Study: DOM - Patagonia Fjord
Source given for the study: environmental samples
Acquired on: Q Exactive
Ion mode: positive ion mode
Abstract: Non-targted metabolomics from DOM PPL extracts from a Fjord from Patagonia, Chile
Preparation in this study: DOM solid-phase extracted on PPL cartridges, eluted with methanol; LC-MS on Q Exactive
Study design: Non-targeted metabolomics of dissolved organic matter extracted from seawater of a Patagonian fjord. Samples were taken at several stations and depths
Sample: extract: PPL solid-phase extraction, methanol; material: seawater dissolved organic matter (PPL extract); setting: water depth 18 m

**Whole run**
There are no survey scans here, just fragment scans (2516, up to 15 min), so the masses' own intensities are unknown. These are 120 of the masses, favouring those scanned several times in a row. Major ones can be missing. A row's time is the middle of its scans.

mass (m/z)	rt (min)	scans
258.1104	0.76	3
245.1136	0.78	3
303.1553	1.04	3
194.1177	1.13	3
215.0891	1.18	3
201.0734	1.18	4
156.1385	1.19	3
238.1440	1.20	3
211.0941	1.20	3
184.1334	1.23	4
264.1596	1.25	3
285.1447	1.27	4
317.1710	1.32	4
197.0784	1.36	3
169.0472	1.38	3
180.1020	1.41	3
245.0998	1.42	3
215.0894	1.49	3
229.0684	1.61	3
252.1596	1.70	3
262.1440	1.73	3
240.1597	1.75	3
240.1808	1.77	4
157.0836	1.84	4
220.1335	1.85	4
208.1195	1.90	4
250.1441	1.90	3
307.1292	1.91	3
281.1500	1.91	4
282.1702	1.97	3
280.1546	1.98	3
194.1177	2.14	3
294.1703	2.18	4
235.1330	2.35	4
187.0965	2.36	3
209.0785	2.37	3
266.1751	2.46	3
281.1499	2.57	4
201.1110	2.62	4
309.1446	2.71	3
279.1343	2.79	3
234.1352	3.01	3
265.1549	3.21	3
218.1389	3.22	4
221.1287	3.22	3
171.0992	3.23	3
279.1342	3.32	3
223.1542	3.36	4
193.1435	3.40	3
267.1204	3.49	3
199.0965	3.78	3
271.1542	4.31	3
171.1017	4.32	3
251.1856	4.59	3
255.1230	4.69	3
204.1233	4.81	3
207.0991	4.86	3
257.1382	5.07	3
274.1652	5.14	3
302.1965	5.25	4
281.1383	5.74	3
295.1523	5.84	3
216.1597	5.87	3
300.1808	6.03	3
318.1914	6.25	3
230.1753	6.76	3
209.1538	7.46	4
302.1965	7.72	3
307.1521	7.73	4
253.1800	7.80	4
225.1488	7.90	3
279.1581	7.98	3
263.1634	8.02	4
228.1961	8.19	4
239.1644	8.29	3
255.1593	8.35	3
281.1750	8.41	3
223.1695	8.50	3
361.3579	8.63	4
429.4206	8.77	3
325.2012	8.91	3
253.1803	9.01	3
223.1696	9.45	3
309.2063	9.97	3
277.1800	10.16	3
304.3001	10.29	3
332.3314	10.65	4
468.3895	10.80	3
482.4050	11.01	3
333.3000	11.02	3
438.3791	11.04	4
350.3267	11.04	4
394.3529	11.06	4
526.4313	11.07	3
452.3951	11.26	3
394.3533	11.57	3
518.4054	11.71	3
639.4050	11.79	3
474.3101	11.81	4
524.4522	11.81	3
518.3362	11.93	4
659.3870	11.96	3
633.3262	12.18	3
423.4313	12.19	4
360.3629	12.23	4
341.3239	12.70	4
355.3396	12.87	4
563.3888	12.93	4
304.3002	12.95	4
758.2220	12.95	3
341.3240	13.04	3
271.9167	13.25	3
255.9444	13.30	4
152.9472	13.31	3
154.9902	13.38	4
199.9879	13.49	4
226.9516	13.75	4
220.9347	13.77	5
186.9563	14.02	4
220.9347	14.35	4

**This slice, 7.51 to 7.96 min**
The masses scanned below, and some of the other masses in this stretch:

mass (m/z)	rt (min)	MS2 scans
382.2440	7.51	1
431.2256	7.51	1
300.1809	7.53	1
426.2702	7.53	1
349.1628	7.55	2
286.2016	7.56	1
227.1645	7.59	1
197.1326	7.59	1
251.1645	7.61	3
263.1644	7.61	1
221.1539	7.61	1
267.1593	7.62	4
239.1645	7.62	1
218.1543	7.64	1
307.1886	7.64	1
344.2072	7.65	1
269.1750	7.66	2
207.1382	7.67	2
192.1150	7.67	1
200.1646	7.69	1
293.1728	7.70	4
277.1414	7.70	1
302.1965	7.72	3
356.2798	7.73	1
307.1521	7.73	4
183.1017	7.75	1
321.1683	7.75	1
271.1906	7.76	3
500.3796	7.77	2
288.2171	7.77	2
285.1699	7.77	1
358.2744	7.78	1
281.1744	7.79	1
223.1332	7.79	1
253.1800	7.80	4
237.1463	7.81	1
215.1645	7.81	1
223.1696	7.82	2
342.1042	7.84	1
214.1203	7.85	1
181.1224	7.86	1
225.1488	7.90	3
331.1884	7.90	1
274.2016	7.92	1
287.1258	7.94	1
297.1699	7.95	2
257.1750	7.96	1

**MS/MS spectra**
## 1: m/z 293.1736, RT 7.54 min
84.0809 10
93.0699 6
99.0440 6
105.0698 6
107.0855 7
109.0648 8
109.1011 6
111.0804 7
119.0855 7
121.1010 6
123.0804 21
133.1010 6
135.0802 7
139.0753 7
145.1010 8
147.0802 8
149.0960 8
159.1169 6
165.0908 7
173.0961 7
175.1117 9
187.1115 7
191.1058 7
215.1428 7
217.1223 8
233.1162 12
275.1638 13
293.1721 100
Losses from the precursor: H2O to 275.1638. By mass alone: 159.1169 C12H15+, 149.0960 C10H13O+, 145.1010 C11H13+, 139.0753 C8H11O2+, 135.0802 C9H11O+, 119.0855 C9H11+, 111.0804 C7H11O+, 109.1011 C8H13+, 109.0648 C7H9O+, 107.0855 C8H11+, 105.0698 C8H9+, 99.0440 C5H7O2+, 93.0699 C7H9+, 84.0809 C5H10N+. Often a marker: 84.0809 (lysine or pipecolate immonium); isomers are possible. Formula: undetermined. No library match.

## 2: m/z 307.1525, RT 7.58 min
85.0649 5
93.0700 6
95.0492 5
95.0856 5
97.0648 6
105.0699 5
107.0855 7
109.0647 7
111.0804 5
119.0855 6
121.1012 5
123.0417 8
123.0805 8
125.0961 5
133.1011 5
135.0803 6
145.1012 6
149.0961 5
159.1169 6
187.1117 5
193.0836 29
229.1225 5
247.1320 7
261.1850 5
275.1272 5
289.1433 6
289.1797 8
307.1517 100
Ion C15H24NaO5+, likely [M+Na]+ of C15H24O5; structure open.
Peaks:
- 85.0649 = C5H9O+
- 93.0700 = C7H9+
- 95.0492 = C6H7O+
- 95.0856 = C7H11+
- 97.0648 = C6H9O+
- 105.0699 = C8H9+
- 107.0855 = C8H11+
- 109.0647 = C7H9O+
- 111.0804 = C7H11O+
- 119.0855 = C9H11+
- 123.0417 = C5H8NaO2+
- 125.0961 = C8H13O+
- 135.0803 = C9H11O+
- 145.1012 = C11H13+
- 149.0961 = C10H13O+
- 159.1169 = C12H15+
- 187.1117 = C13H15O+
- 193.0836 = C9H14NaO3+
- 229.1225 = C15H17O2+
- 247.1320 = C15H19O3+
- 307.1517 = C15H24NaO5+ (precursor)

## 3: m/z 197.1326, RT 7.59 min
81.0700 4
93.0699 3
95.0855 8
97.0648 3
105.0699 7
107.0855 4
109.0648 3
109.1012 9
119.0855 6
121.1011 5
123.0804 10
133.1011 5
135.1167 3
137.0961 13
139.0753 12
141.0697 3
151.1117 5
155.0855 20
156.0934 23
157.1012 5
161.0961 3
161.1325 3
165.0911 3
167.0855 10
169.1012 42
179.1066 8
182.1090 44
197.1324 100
Composition C15H17+; not identified further.
Peaks:
- 81.0700 = C6H9+
- 93.0699 = C7H9+
- 95.0855 = C7H11+
- 105.0699 = C8H9+ loss of C7H8
- 107.0855 = C8H11+ loss of C7H6
- 109.1012 = C8H13+ loss of C7H4
- 119.0855 = C9H11+ loss of C6H6
- 141.0697 = C11H9+ loss of C4H8
- 155.0855 = C12H11+ loss of C3H6
- 156.0934 = C12H12+•
- 157.1012 = C12H13+ loss of C3H4
- 167.0855 = C13H11+ loss of C2H6
- 169.1012 = C13H13+ loss of C2H4
- 182.1090 = C14H14+•
- 197.1324 = C15H17+ (precursor)

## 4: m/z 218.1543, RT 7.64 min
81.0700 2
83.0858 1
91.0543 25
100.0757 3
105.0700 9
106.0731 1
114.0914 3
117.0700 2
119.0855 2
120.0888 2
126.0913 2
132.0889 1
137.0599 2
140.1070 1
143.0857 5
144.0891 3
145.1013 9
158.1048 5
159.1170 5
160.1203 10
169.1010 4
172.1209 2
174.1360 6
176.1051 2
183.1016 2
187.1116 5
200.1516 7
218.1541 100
Composition C14H20NO+; not identified further.
Peaks:
- 81.0700 = C6H9+
- 83.0858 = C6H11+
- 91.0543 = C7H7+
- 100.0757 = C5H10NO+
- 105.0700 = C8H9+
- 114.0914 = C6H12NO+
- 117.0700 = C9H9+
- 119.0855 = C9H11+ loss of C5H9NO
- 126.0913 = C7H12NO+ loss of C7H8
- 140.1070 = C8H14NO+ loss of C6H6
- 143.0857 = C11H11+ loss of C3H9NO
- 145.1013 = C11H13+ loss of C3H7NO
- 159.1170 = C12H15+ loss of C2H5NO
- 169.1010 = C13H13+
- 187.1116 = C13H15O+ loss of CH5N
- 218.1541 = C14H20NO+ (precursor)

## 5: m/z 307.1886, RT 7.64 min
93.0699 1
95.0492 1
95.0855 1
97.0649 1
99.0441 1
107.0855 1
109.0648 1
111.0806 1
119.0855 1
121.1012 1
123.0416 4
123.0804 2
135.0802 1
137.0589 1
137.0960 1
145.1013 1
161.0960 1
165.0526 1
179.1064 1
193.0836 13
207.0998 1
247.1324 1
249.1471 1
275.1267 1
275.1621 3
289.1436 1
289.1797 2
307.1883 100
Ion C16H28NaO4+, likely [M+Na]+ of C16H28O4; structure open. Another ion of the same compound would help confirm this.
Peaks:
- 93.0699 = C7H9+
- 95.0492 = C6H7O+
- 95.0855 = C7H11+
- 97.0649 = C6H9O+
- 99.0441 = C5H7O2+
- 107.0855 = C8H11+
- 109.0648 = C7H9O+
- 111.0806 = C7H11O+
- 119.0855 = C9H11+
- 123.0416 = C5H8NaO2+
- 135.0802 = C9H11O+
- 137.0589 = C8H9O2+
- 137.0960 = C9H13O+
- 145.1013 = C11H13+
- 161.0960 = C11H13O+
- 165.0526 = C7H10NaO3+
- 179.1064 = C11H15O2+
- 193.0836 = C9H14NaO3+
- 207.0998 = C10H16NaO3+
- 249.1471 = C13H22NaO3+ loss of C3H6O
- 275.1621 = C15H24NaO3+ loss of CH4O
- 307.1883 = C16H28NaO4+ (precursor)

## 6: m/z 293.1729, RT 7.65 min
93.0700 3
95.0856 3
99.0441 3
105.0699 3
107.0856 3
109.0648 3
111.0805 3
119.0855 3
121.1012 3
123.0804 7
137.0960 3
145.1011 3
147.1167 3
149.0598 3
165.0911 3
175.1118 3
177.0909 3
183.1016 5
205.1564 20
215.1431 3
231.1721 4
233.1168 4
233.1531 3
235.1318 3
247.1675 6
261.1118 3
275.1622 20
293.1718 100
Ion C15H26NaO4+, likely [M+Na]+ of C15H26O4; structure open. This scan alone may not settle the call.
Peaks:
- 93.0700 = C7H9+
- 95.0856 = C7H11+
- 99.0441 = C5H7O2+
- 105.0699 = C8H9+
- 107.0856 = C8H11+
- 109.0648 = C7H9O+
- 111.0805 = C7H11O+
- 119.0855 = C9H11+
- 137.0960 = C9H13O+
- 145.1011 = C11H13+
- 147.1167 = C11H15+
- 149.0598 = C9H9O2+
- 165.0911 = C10H13O2+
- 175.1118 = C12H15O+
- 183.1016 = C10H15O3+
- 205.1564 = C12H22NaO+ loss of C3H4O3
- 215.1431 = C15H19O+
- 231.1721 = C14H24NaO+ loss of CH2O3
- 233.1531 = C15H21O2+
- 247.1675 = C14H24NaO2+ loss of CH2O2
- 275.1622 = C15H24NaO3+ loss of H2O
- 293.1718 = C15H26NaO4+ (precursor)

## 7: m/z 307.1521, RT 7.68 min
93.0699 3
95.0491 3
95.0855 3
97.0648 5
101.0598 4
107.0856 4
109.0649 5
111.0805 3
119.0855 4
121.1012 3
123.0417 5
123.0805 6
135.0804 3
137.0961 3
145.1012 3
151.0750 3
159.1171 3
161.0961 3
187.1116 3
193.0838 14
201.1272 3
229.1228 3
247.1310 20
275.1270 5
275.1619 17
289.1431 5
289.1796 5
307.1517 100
Ion C15H24NaO5+, likely [M+Na]+ of C15H24O5; structure open.
Peaks:
- 93.0699 = C7H9+
- 95.0491 = C6H7O+
- 95.0855 = C7H11+
- 97.0648 = C6H9O+
- 101.0598 = C5H9O2+
- 107.0856 = C8H11+
- 109.0649 = C7H9O+
- 111.0805 = C7H11O+
- 119.0855 = C9H11+
- 123.0417 = C5H8NaO2+
- 135.0804 = C9H11O+
- 137.0961 = C9H13O+
- 145.1012 = C11H13+
- 151.0750 = C9H11O2+
- 159.1171 = C12H15+
- 161.0961 = C11H13O+
- 187.1116 = C13H15O+
- 193.0838 = C9H14NaO3+
- 201.1272 = C14H17O+
- 229.1228 = C15H17O2+
- 247.1310 = C13H20NaO3+ loss of C2H4O2
- 307.1517 = C15H24NaO5+ (precursor)

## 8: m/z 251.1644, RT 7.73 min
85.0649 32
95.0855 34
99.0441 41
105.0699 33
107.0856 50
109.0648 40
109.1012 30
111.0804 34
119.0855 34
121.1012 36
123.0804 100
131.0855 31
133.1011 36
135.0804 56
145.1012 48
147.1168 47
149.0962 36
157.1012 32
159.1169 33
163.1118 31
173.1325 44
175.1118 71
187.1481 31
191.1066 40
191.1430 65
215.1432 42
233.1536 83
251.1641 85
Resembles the [M+H-H2O]+ spectrum of artemisinin (CC1CCC2C(C)C(=O)OC3OC4(C)CCC1C32OO4, m/z 265.1434); the precursor differs by +H2 -O. Ion formula C15H23O3+. The scaffold is a hypothesis.
Peaks:
- 95.0855 = C7H11+
- 105.0699 = C8H9+
- 107.0856 = C8H11+
- 109.0648 = C7H9O+
- 109.1012 = C8H13+
- 119.0855 = C9H11+
- 131.0855 = C10H11+
- 135.0804 = C9H11O+
- 145.1012 = C11H13+
- 147.1168 = C11H15+
- 149.0962 = C10H13O+
- 159.1169 = C12H15+ loss of C3H8O3
- 163.1118 = C11H15O+ loss of C4H8O2
- 173.1325 = C13H17+ loss of C2H6O3
- 175.1118 = C12H15O+ loss of C3H8O2
- 187.1481 = C14H19+ loss of CH2O2 + H2O
- 191.1066 = C12H15O2+ loss of C3H8O
- 191.1430 = C13H19O+ loss of C2H4O2
- 215.1432 = C15H19O+ loss of 2 H2O
- 233.1536 = C15H21O2+ loss of H2O
- 251.1641 = C15H23O3+ (precursor)

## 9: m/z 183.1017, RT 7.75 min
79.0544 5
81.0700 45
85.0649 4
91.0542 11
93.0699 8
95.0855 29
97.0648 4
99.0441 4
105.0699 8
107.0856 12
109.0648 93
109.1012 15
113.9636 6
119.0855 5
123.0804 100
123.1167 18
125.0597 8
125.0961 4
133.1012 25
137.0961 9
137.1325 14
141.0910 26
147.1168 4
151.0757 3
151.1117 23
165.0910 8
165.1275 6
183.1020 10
Composition C10H15O3+; not identified further.
Peaks:
- 79.0544 = C6H7+
- 81.0700 = C6H9+
- 85.0649 = C5H9O+ loss of C5H6O2
- 91.0542 = C7H7+ loss of C3H8O3
- 93.0699 = C7H9+ loss of C3H6O3
- 95.0855 = C7H11+ loss of C3H4O3
- 97.0648 = C6H9O+ loss of C4H6O2
- 99.0441 = C5H7O2+ loss of C5H8O
- 105.0699 = C8H9+ loss of C2H6O3
- 107.0856 = C8H11+ loss of C2H4O3
- 109.0648 = C7H9O+ loss of C3H6O2
- 109.1012 = C8H13+ loss of C2H2O3
- 119.0855 = C9H11+ loss of CH2O2 + H2O
- 125.0597 = C7H9O2+ loss of C3H6O
- 125.0961 = C8H13O+ loss of C2H2O2
- 137.0961 = C9H13O+ loss of CH2O2
- 141.0910 = C8H13O2+ loss of C2H2O
- 165.0910 = C10H13O2+ loss of H2O
- 183.1020 = C10H15O3+ (precursor)

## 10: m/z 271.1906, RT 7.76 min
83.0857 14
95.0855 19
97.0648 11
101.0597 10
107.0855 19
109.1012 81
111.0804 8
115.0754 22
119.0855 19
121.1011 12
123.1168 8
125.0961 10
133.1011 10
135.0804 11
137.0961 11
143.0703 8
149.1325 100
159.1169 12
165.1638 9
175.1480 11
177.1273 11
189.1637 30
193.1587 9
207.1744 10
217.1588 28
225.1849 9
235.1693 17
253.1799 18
Composition C15H27O4+; not identified further.
Peaks:
- 83.0857 = C6H11+
- 95.0855 = C7H11+
- 97.0648 = C6H9O+
- 101.0597 = C5H9O2+
- 107.0855 = C8H11+
- 109.1012 = C8H13+
- 111.0804 = C7H11O+
- 115.0754 = C6H11O2+
- 119.0855 = C9H11+
- 123.1168 = C9H15+
- 125.0961 = C8H13O+
- 135.0804 = C9H11O+
- 137.0961 = C9H13O+
- 143.0703 = C7H11O3+
- 149.1325 = C11H17+
- 159.1169 = C12H15+
- 165.1638 = C12H21+
- 175.1480 = C13H19+
- 177.1273 = C12H17O+
- 189.1637 = C14H21+
- 193.1587 = C13H21O+ loss of C2H6O3
- 207.1744 = C14H23O+ loss of CH2O2 + H2O
- 217.1588 = C15H21O+ loss of 3 H2O
- 225.1849 = C14H25O2+ loss of CH2O2
- 235.1693 = C15H23O2+ loss of 2 H2O
- 253.1799 = C15H25O3+ loss of H2O

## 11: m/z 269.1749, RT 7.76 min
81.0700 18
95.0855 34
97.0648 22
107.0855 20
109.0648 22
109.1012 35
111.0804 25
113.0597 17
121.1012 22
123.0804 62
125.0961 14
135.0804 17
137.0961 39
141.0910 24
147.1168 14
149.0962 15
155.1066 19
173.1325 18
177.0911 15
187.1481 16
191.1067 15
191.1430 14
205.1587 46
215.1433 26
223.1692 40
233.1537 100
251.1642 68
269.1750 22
Composition C15H25O4+; not identified further.
Peaks:
- 81.0700 = C6H9+
- 95.0855 = C7H11+
- 97.0648 = C6H9O+
- 107.0855 = C8H11+
- 109.0648 = C7H9O+
- 109.1012 = C8H13+
- 111.0804 = C7H11O+
- 113.0597 = C6H9O2+
- 125.0961 = C8H13O+
- 135.0804 = C9H11O+
- 137.0961 = C9H13O+
- 141.0910 = C8H13O2+
- 147.1168 = C11H15+
- 149.0962 = C10H13O+
- 155.1066 = C9H15O2+
- 173.1325 = C13H17+
- 187.1481 = C14H19+
- 191.1067 = C12H15O2+
- 191.1430 = C13H19O+ loss of C2H6O3
- 205.1587 = C14H21O+ loss of CH2O2 + H2O
- 215.1433 = C15H19O+ loss of 3 H2O
- 223.1692 = C14H23O2+ loss of CH2O2
- 233.1537 = C15H21O2+ loss of 2 H2O
- 251.1642 = C15H23O3+ loss of H2O
- 269.1750 = C15H25O4+ (precursor)

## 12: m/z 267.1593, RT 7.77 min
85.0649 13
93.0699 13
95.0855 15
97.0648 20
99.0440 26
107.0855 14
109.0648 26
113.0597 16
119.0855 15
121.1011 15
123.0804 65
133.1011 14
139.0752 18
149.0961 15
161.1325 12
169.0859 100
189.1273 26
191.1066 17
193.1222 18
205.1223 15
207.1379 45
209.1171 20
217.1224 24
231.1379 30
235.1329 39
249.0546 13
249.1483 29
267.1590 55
Composition C15H23O4+; not identified further.
Peaks:
- 85.0649 = C5H9O+
- 93.0699 = C7H9+
- 95.0855 = C7H11+
- 97.0648 = C6H9O+
- 99.0440 = C5H7O2+
- 107.0855 = C8H11+
- 109.0648 = C7H9O+
- 113.0597 = C6H9O2+
- 119.0855 = C9H11+
- 139.0752 = C8H11O2+
- 149.0961 = C10H13O+
- 161.1325 = C12H17+
- 169.0859 = C9H13O3+ loss of C6H10O
- 189.1273 = C13H17O+ loss of C2H6O3
- 191.1066 = C12H15O2+ loss of C3H8O2
- 193.1222 = C12H17O2+ loss of C3H6O2
- 205.1223 = C13H17O2+ loss of C2H6O2
- 207.1379 = C13H19O2+ loss of C2H4O2
- 209.1171 = C12H17O3+ loss of C3H6O
- 217.1224 = C14H17O2+
- 231.1379 = C15H19O2+ loss of 2 H2O
- 235.1329 = C14H19O3+ loss of CH4O
- 249.1483 = C15H21O3+ loss of H2O
- 267.1590 = C15H23O4+ (precursor)

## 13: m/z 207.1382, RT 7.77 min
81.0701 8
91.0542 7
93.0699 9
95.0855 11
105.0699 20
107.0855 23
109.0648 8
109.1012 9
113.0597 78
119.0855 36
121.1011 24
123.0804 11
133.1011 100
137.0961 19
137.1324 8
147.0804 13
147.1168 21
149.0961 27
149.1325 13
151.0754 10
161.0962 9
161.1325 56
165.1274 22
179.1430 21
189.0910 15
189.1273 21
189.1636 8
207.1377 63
Composition C13H19O2+; not identified further.
Peaks:
- 81.0701 = C6H9+
- 91.0542 = C7H7+
- 93.0699 = C7H9+
- 95.0855 = C7H11+
- 105.0699 = C8H9+
- 107.0855 = C8H11+
- 109.0648 = C7H9O+ loss of C6H10O
- 109.1012 = C8H13+ loss of C5H6O2
- 113.0597 = C6H9O2+ loss of C7H10
- 119.0855 = C9H11+ loss of C4H8O2
- 137.0961 = C9H13O+ loss of C4H6O
- 137.1324 = C10H17+ loss of C3H2O2
- 147.0804 = C10H11O+ loss of C3H8O
- 147.1168 = C11H15+ loss of C2H4O2
- 149.0961 = C10H13O+ loss of C3H6O
- 149.1325 = C11H17+ loss of C2H2O2
- 151.0754 = C9H11O2+ loss of C4H8
- 161.0962 = C11H13O+ loss of C2H6O
- 161.1325 = C12H17+ loss of CH2O2
- 165.1274 = C11H17O+ loss of C2H2O
- 179.1430 = C12H19O+ loss of CO
- 189.1273 = C13H17O+ loss of H2O
- 207.1377 = C13H19O2+ (precursor)

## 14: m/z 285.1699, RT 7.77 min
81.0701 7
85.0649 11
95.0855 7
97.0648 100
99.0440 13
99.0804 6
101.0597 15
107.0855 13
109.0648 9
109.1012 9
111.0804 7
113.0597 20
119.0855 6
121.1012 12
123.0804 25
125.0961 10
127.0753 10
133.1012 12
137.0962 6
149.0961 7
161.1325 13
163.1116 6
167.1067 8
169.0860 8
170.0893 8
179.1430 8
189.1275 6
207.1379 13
Elutes with scan 2, and together they fit one molecule, C15H24O5, as [M+Na]+ there and [M+H]+ here. That would make the ion C15H25O5+.
Peaks:
- 81.0701 = C6H9+
- 85.0649 = C5H9O+
- 95.0855 = C7H11+
- 97.0648 = C6H9O+
- 99.0440 = C5H7O2+
- 99.0804 = C6H11O+
- 101.0597 = C5H9O2+
- 107.0855 = C8H11+
- 109.0648 = C7H9O+
- 109.1012 = C8H13+
- 111.0804 = C7H11O+
- 113.0597 = C6H9O2+
- 119.0855 = C9H11+
- 125.0961 = C8H13O+
- 127.0753 = C7H11O2+
- 137.0962 = C9H13O+
- 149.0961 = C10H13O+
- 161.1325 = C12H17+
- 163.1116 = C11H15O+
- 167.1067 = C10H15O2+
- 169.0860 = C9H13O3+
- 179.1430 = C12H19O+
- 189.1275 = C13H17O+
- 207.1379 = C13H19O2+ loss of C2H6O3

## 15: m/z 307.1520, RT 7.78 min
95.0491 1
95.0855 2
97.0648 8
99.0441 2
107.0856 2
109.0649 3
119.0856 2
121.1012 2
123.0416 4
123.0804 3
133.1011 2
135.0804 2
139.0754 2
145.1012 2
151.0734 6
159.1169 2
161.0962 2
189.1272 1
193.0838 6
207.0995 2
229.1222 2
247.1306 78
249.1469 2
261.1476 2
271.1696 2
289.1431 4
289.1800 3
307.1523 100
Ion C15H24NaO5+, likely [M+Na]+ of C15H24O5; structure open.
Peaks:
- 97.0648 = C6H9O+
- 123.0416 = C5H8NaO2+
- 151.0734 = C7H12NaO2+
- 193.0838 = C9H14NaO3+
- 247.1306 = C13H20NaO3+ loss of C2H4O2
- 307.1523 = C15H24NaO5+ (precursor)

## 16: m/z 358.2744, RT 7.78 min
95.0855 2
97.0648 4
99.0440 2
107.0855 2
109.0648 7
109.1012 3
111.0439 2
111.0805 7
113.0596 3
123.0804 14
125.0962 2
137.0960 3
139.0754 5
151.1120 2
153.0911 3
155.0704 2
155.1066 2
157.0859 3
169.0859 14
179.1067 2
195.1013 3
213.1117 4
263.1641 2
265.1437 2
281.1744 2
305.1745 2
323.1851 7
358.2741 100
Ion formula probably C23H36NO2+.
Peaks:
- 95.0855 = C7H11+
- 97.0648 = C6H9O+
- 99.0440 = C5H7O2+
- 107.0855 = C8H11+
- 109.0648 = C7H9O+
- 109.1012 = C8H13+
- 111.0439 = C6H7O2+
- 111.0805 = C7H11O+
- 113.0596 = C6H9O2+
- 125.0962 = C8H13O+
- 137.0960 = C9H13O+
- 139.0754 = C8H11O2+
- 151.1120 = C10H15O+
- 153.0911 = C9H13O2+
- 155.1066 = C9H15O2+
- 179.1067 = C11H15O2+
- 358.2741 = C23H36NO2+ (precursor)

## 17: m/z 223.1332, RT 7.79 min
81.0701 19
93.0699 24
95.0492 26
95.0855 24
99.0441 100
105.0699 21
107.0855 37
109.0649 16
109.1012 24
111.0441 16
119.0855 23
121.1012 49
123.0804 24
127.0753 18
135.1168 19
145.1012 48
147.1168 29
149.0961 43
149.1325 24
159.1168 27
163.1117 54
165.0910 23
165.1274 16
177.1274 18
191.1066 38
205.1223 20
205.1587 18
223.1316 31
Composition C13H19O3+; not identified further.
Peaks:
- 81.0701 = C6H9+
- 93.0699 = C7H9+
- 95.0492 = C6H7O+
- 95.0855 = C7H11+
- 99.0441 = C5H7O2+
- 105.0699 = C8H9+
- 107.0855 = C8H11+
- 109.0649 = C7H9O+
- 109.1012 = C8H13+
- 111.0441 = C6H7O2+
- 119.0855 = C9H11+
- 127.0753 = C7H11O2+ loss of C6H8O
- 135.1168 = C10H15+ loss of C3H4O3
- 145.1012 = C11H13+ loss of C2H6O3
- 147.1168 = C11H15+ loss of C2H4O3
- 149.0961 = C10H13O+ loss of C3H6O2
- 149.1325 = C11H17+ loss of C2H2O3
- 159.1168 = C12H15+ loss of CH2O2 + H2O
- 163.1117 = C11H15O+ loss of C2H4O2
- 165.0910 = C10H13O2+ loss of C3H6O
- 165.1274 = C11H17O+ loss of C2H2O2
- 177.1274 = C12H17O+ loss of CH2O2
- 191.1066 = C12H15O2+ loss of CH4O
- 205.1223 = C13H17O2+ loss of H2O
- 223.1316 = C13H19O3+ (precursor)

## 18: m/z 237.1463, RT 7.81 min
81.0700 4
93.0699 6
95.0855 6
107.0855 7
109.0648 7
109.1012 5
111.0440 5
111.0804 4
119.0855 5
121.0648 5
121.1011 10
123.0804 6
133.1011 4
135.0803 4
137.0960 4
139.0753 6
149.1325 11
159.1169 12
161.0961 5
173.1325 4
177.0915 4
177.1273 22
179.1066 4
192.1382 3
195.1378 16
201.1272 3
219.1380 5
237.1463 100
Ion C12H22NaO3+, likely [M+Na]+ of C12H22O3; structure open. Another ion of the same compound would help confirm this.
Peaks:
- 81.0700 = C6H9+
- 93.0699 = C7H9+
- 95.0855 = C7H11+
- 107.0855 = C8H11+
- 109.0648 = C7H9O+
- 109.1012 = C8H13+
- 111.0440 = C6H7O2+
- 111.0804 = C7H11O+
- 119.0855 = C9H11+
- 121.0648 = C8H9O+
- 135.0803 = C9H11O+
- 137.0960 = C9H13O+
- 139.0753 = C8H11O2+
- 149.1325 = C11H17+
- 159.1169 = C12H15+
- 177.1273 = C12H17O+
- 195.1378 = C12H19O2+
- 237.1463 = C12H22NaO3+ (precursor)

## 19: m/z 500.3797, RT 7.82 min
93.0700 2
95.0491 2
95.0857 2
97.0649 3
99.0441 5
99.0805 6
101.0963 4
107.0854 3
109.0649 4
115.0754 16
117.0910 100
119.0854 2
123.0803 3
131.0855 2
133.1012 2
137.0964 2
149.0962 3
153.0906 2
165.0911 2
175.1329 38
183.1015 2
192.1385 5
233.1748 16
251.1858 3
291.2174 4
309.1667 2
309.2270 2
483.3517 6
Likely PPG (8), CC(O)COC(C)COC(C)COC(C)COC(C)COC(C)COC(C)COC(C)CO (C24H50O9, [M+NH4]+). Class: Organooxygen compounds.
Peaks:
- 99.0441 = C5H7O2+
- 99.0805 = C6H11O+
- 115.0754 = C6H11O2+
- 117.0910 = C6H13O2+
- 175.1329 = C9H19O3+
- 192.1385 = C12H18NO+
- 233.1748 = C12H25O4+
- 483.3517 = C24H51O9+ loss of NH3
Ranked candidates for C24H50O9 [M+NH4]+:
- PPG (8), CC(O)COC(C)COC(C)COC(C)COC(C)COC(C)COC(C)COC(C)CO: 0.75
- OCCCOCCCOCCCOCCCOCCCOCCCOCCCOCCCO: 0.05
- CC(O)COC(C)COC(C)COC(C)COCC(C)OCC(C)OCC(C)OCC(C)O: 0.04
- not listed: 0.16

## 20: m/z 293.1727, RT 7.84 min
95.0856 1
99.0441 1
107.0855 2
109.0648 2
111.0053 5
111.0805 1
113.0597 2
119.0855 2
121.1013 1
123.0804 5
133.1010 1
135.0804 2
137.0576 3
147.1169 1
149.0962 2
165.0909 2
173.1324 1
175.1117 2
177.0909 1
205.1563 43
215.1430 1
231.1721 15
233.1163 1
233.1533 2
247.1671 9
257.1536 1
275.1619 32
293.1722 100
Ion C15H26NaO4+, likely [M+Na]+ of C15H26O4; structure open.
Peaks:
- 109.0648 = C7H9O+
- 111.0053 = C3H4NaO3+
- 113.0597 = C6H9O2+
- 137.0576 = C6H10NaO2+
- 165.0909 = C10H13O2+
- 175.1117 = C12H15O+
- 205.1563 = C12H22NaO+ loss of C3H4O3
- 231.1721 = C14H24NaO+ loss of CH2O3
- 247.1671 = C14H24NaO2+ loss of CH2O2
- 275.1619 = C15H24NaO3+ loss of H2O
- 293.1722 = C15H26NaO4+ (precursor)

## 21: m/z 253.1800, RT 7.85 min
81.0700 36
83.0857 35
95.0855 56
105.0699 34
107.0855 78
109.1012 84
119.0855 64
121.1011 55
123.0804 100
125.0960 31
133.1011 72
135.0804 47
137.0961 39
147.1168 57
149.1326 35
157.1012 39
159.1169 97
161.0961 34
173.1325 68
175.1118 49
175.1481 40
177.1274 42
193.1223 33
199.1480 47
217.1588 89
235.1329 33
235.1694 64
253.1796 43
Composition C15H25O3+; not identified further.
Peaks:
- 81.0700 = C6H9+
- 83.0857 = C6H11+
- 95.0855 = C7H11+
- 105.0699 = C8H9+
- 107.0855 = C8H11+
- 109.1012 = C8H13+
- 119.0855 = C9H11+
- 125.0960 = C8H13O+
- 135.0804 = C9H11O+
- 137.0961 = C9H13O+
- 147.1168 = C11H15+
- 149.1326 = C11H17+
- 157.1012 = C12H13+
- 159.1169 = C12H15+
- 173.1325 = C13H17+
- 175.1118 = C12H15O+
- 175.1481 = C13H19+ loss of C2H6O3
- 177.1274 = C12H17O+ loss of C3H8O2
- 193.1223 = C12H17O2+ loss of C3H8O
- 199.1480 = C15H19+ loss of 3 H2O
- 217.1588 = C15H21O+ loss of 2 H2O
- 235.1694 = C15H23O2+ loss of H2O
- 253.1796 = C15H25O3+ (precursor)

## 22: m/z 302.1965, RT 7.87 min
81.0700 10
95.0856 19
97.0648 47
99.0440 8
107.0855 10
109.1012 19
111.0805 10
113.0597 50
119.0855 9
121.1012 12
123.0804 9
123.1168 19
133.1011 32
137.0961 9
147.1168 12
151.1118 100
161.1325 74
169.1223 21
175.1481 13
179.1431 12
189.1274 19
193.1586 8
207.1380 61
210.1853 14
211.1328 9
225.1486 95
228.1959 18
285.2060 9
This mass peaks at the same time as that of scan 2, and the two masses fit one molecule, C15H24O5, as [M+Na]+ there and [M+NH4]+ here. So this ion is probably C15H28NO5+.
Peaks:
- 81.0700 = C6H9+
- 95.0856 = C7H11+
- 97.0648 = C6H9O+
- 99.0440 = C5H7O2+
- 107.0855 = C8H11+
- 109.1012 = C8H13+
- 111.0805 = C7H11O+
- 113.0597 = C6H9O2+
- 119.0855 = C9H11+
- 123.1168 = C9H15+
- 137.0961 = C9H13O+
- 147.1168 = C11H15+
- 151.1118 = C10H15O+
- 161.1325 = C12H17+
- 169.1223 = C10H17O2+
- 175.1481 = C13H19+
- 179.1431 = C12H19O+
- 189.1274 = C13H17O+
- 193.1586 = C13H21O+
- 207.1380 = C13H19O2+
- 210.1853 = C13H24NO+ loss of C2H4O4
- 211.1328 = C12H19O3+ loss of C3H9NO2
- 225.1486 = C13H21O3+ loss of C2H7NO2
- 228.1959 = C13H26NO2+ loss of C2H2O3

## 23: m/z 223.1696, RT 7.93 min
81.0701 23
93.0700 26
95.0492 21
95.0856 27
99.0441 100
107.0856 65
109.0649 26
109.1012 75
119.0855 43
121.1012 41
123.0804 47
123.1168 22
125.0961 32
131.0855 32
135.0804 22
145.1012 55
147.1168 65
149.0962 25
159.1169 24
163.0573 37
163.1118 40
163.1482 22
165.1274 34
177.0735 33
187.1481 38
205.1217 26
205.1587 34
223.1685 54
Ion C14H23O2+, likely [M+H]+ of C14H22O2; structure open.
Peaks:
- 81.0701 = C6H9+
- 93.0700 = C7H9+
- 95.0492 = C6H7O+
- 95.0856 = C7H11+
- 99.0441 = C5H7O2+
- 107.0856 = C8H11+
- 109.0649 = C7H9O+
- 109.1012 = C8H13+
- 119.0855 = C9H11+
- 123.1168 = C9H15+
- 125.0961 = C8H13O+ loss of C6H10O
- 135.0804 = C9H11O+ loss of C5H12O
- 145.1012 = C11H13+
- 147.1168 = C11H15+ loss of C3H8O2
- 149.0962 = C10H13O+ loss of C4H10O
- 159.1169 = C12H15+
- 163.1118 = C11H15O+ loss of C3H8O
- 163.1482 = C12H19+ loss of C2H4O2
- 165.1274 = C11H17O+ loss of C3H6O
- 187.1481 = C14H19+ loss of 2 H2O
- 205.1587 = C14H21O+ loss of H2O
- 223.1685 = C14H23O2+ (precursor)

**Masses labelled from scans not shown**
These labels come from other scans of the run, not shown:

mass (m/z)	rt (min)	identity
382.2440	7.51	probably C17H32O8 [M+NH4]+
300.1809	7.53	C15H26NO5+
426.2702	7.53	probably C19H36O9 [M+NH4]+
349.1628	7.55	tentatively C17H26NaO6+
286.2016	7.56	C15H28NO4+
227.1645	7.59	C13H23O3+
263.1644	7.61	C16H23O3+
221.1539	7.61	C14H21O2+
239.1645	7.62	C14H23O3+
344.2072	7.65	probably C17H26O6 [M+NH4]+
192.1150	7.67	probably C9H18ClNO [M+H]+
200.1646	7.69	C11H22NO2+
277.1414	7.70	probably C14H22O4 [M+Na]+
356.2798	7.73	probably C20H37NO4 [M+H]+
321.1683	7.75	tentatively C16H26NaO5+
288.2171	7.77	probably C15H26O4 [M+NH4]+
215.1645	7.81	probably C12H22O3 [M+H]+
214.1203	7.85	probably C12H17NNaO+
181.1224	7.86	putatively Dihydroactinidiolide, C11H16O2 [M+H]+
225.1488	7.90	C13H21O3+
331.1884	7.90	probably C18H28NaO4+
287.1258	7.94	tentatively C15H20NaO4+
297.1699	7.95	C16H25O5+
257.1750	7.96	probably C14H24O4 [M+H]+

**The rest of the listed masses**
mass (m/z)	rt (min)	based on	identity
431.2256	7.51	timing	probably [M+Na]+ of the molecule that gives 426.2702 (C19H36O9)
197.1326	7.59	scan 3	C15H17+
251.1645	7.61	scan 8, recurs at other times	C15H23O3+ (perhaps background, or a peak's tail)
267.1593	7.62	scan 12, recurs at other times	C15H23O4+ (perhaps background, or a peak's tail)
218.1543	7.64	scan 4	C14H20NO+
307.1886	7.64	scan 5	probably C16H28O4 [M+Na]+
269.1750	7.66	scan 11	C15H25O4+
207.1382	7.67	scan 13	C13H19O2+
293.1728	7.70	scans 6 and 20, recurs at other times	probably C15H26O4 [M+Na]+ (perhaps background, or a peak's tail)
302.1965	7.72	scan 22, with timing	probably [M+NH4]+ of the molecule that gives 285.1699 (C15H24O5)
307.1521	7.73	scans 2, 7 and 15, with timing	probably [M+Na]+ of the molecule that gives 285.1699 (C15H24O5)
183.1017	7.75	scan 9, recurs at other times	C10H15O3+ (perhaps background, or a peak's tail)
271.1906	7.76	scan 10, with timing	probably [M+H]+ of the molecule that gives 288.2171 (C15H26O4)
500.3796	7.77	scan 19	likely PPG (8), C24H50O9 [M+NH4]+, usually a lab contaminant
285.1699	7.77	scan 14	probably C15H24O5 [M+H]+
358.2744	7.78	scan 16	tentatively C23H36NO2+
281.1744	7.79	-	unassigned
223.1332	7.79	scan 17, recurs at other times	C13H19O3+ (perhaps background, or a peak's tail)
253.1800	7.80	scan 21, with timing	probably [M+H-H2O]+ of the molecule that gives 288.2171 (C15H26O4)
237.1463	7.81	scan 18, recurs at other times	probably C12H22O3 [M+Na]+ (perhaps background, or a peak's tail)
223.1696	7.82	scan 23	probably C14H22O2 [M+H]+
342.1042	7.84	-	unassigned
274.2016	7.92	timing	probably [M+NH4]+ of the molecule that gives 257.1750 (C14H24O4)

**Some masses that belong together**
- At 7.53 min, 2 masses probably come from one molecule, C19H36O9: 426.2702 [M+NH4]+ and 431.2256 [M+Na]+.
- At 7.77 min, 3 masses probably come from one molecule, C15H26O4: 288.2171 [M+NH4]+, 271.1906 [M+H]+ and 253.1800 [M+H-H2O]+.
- At 7.77 min, 3 masses probably come from one molecule, C15H24O5: 285.1699 [M+H]+, 307.1521 [M+Na]+ and 302.1965 [M+NH4]+.
- At 7.96 min, 2 masses probably come from one molecule, C14H24O4: 257.1750 [M+H]+ and 274.2016 [M+NH4]+.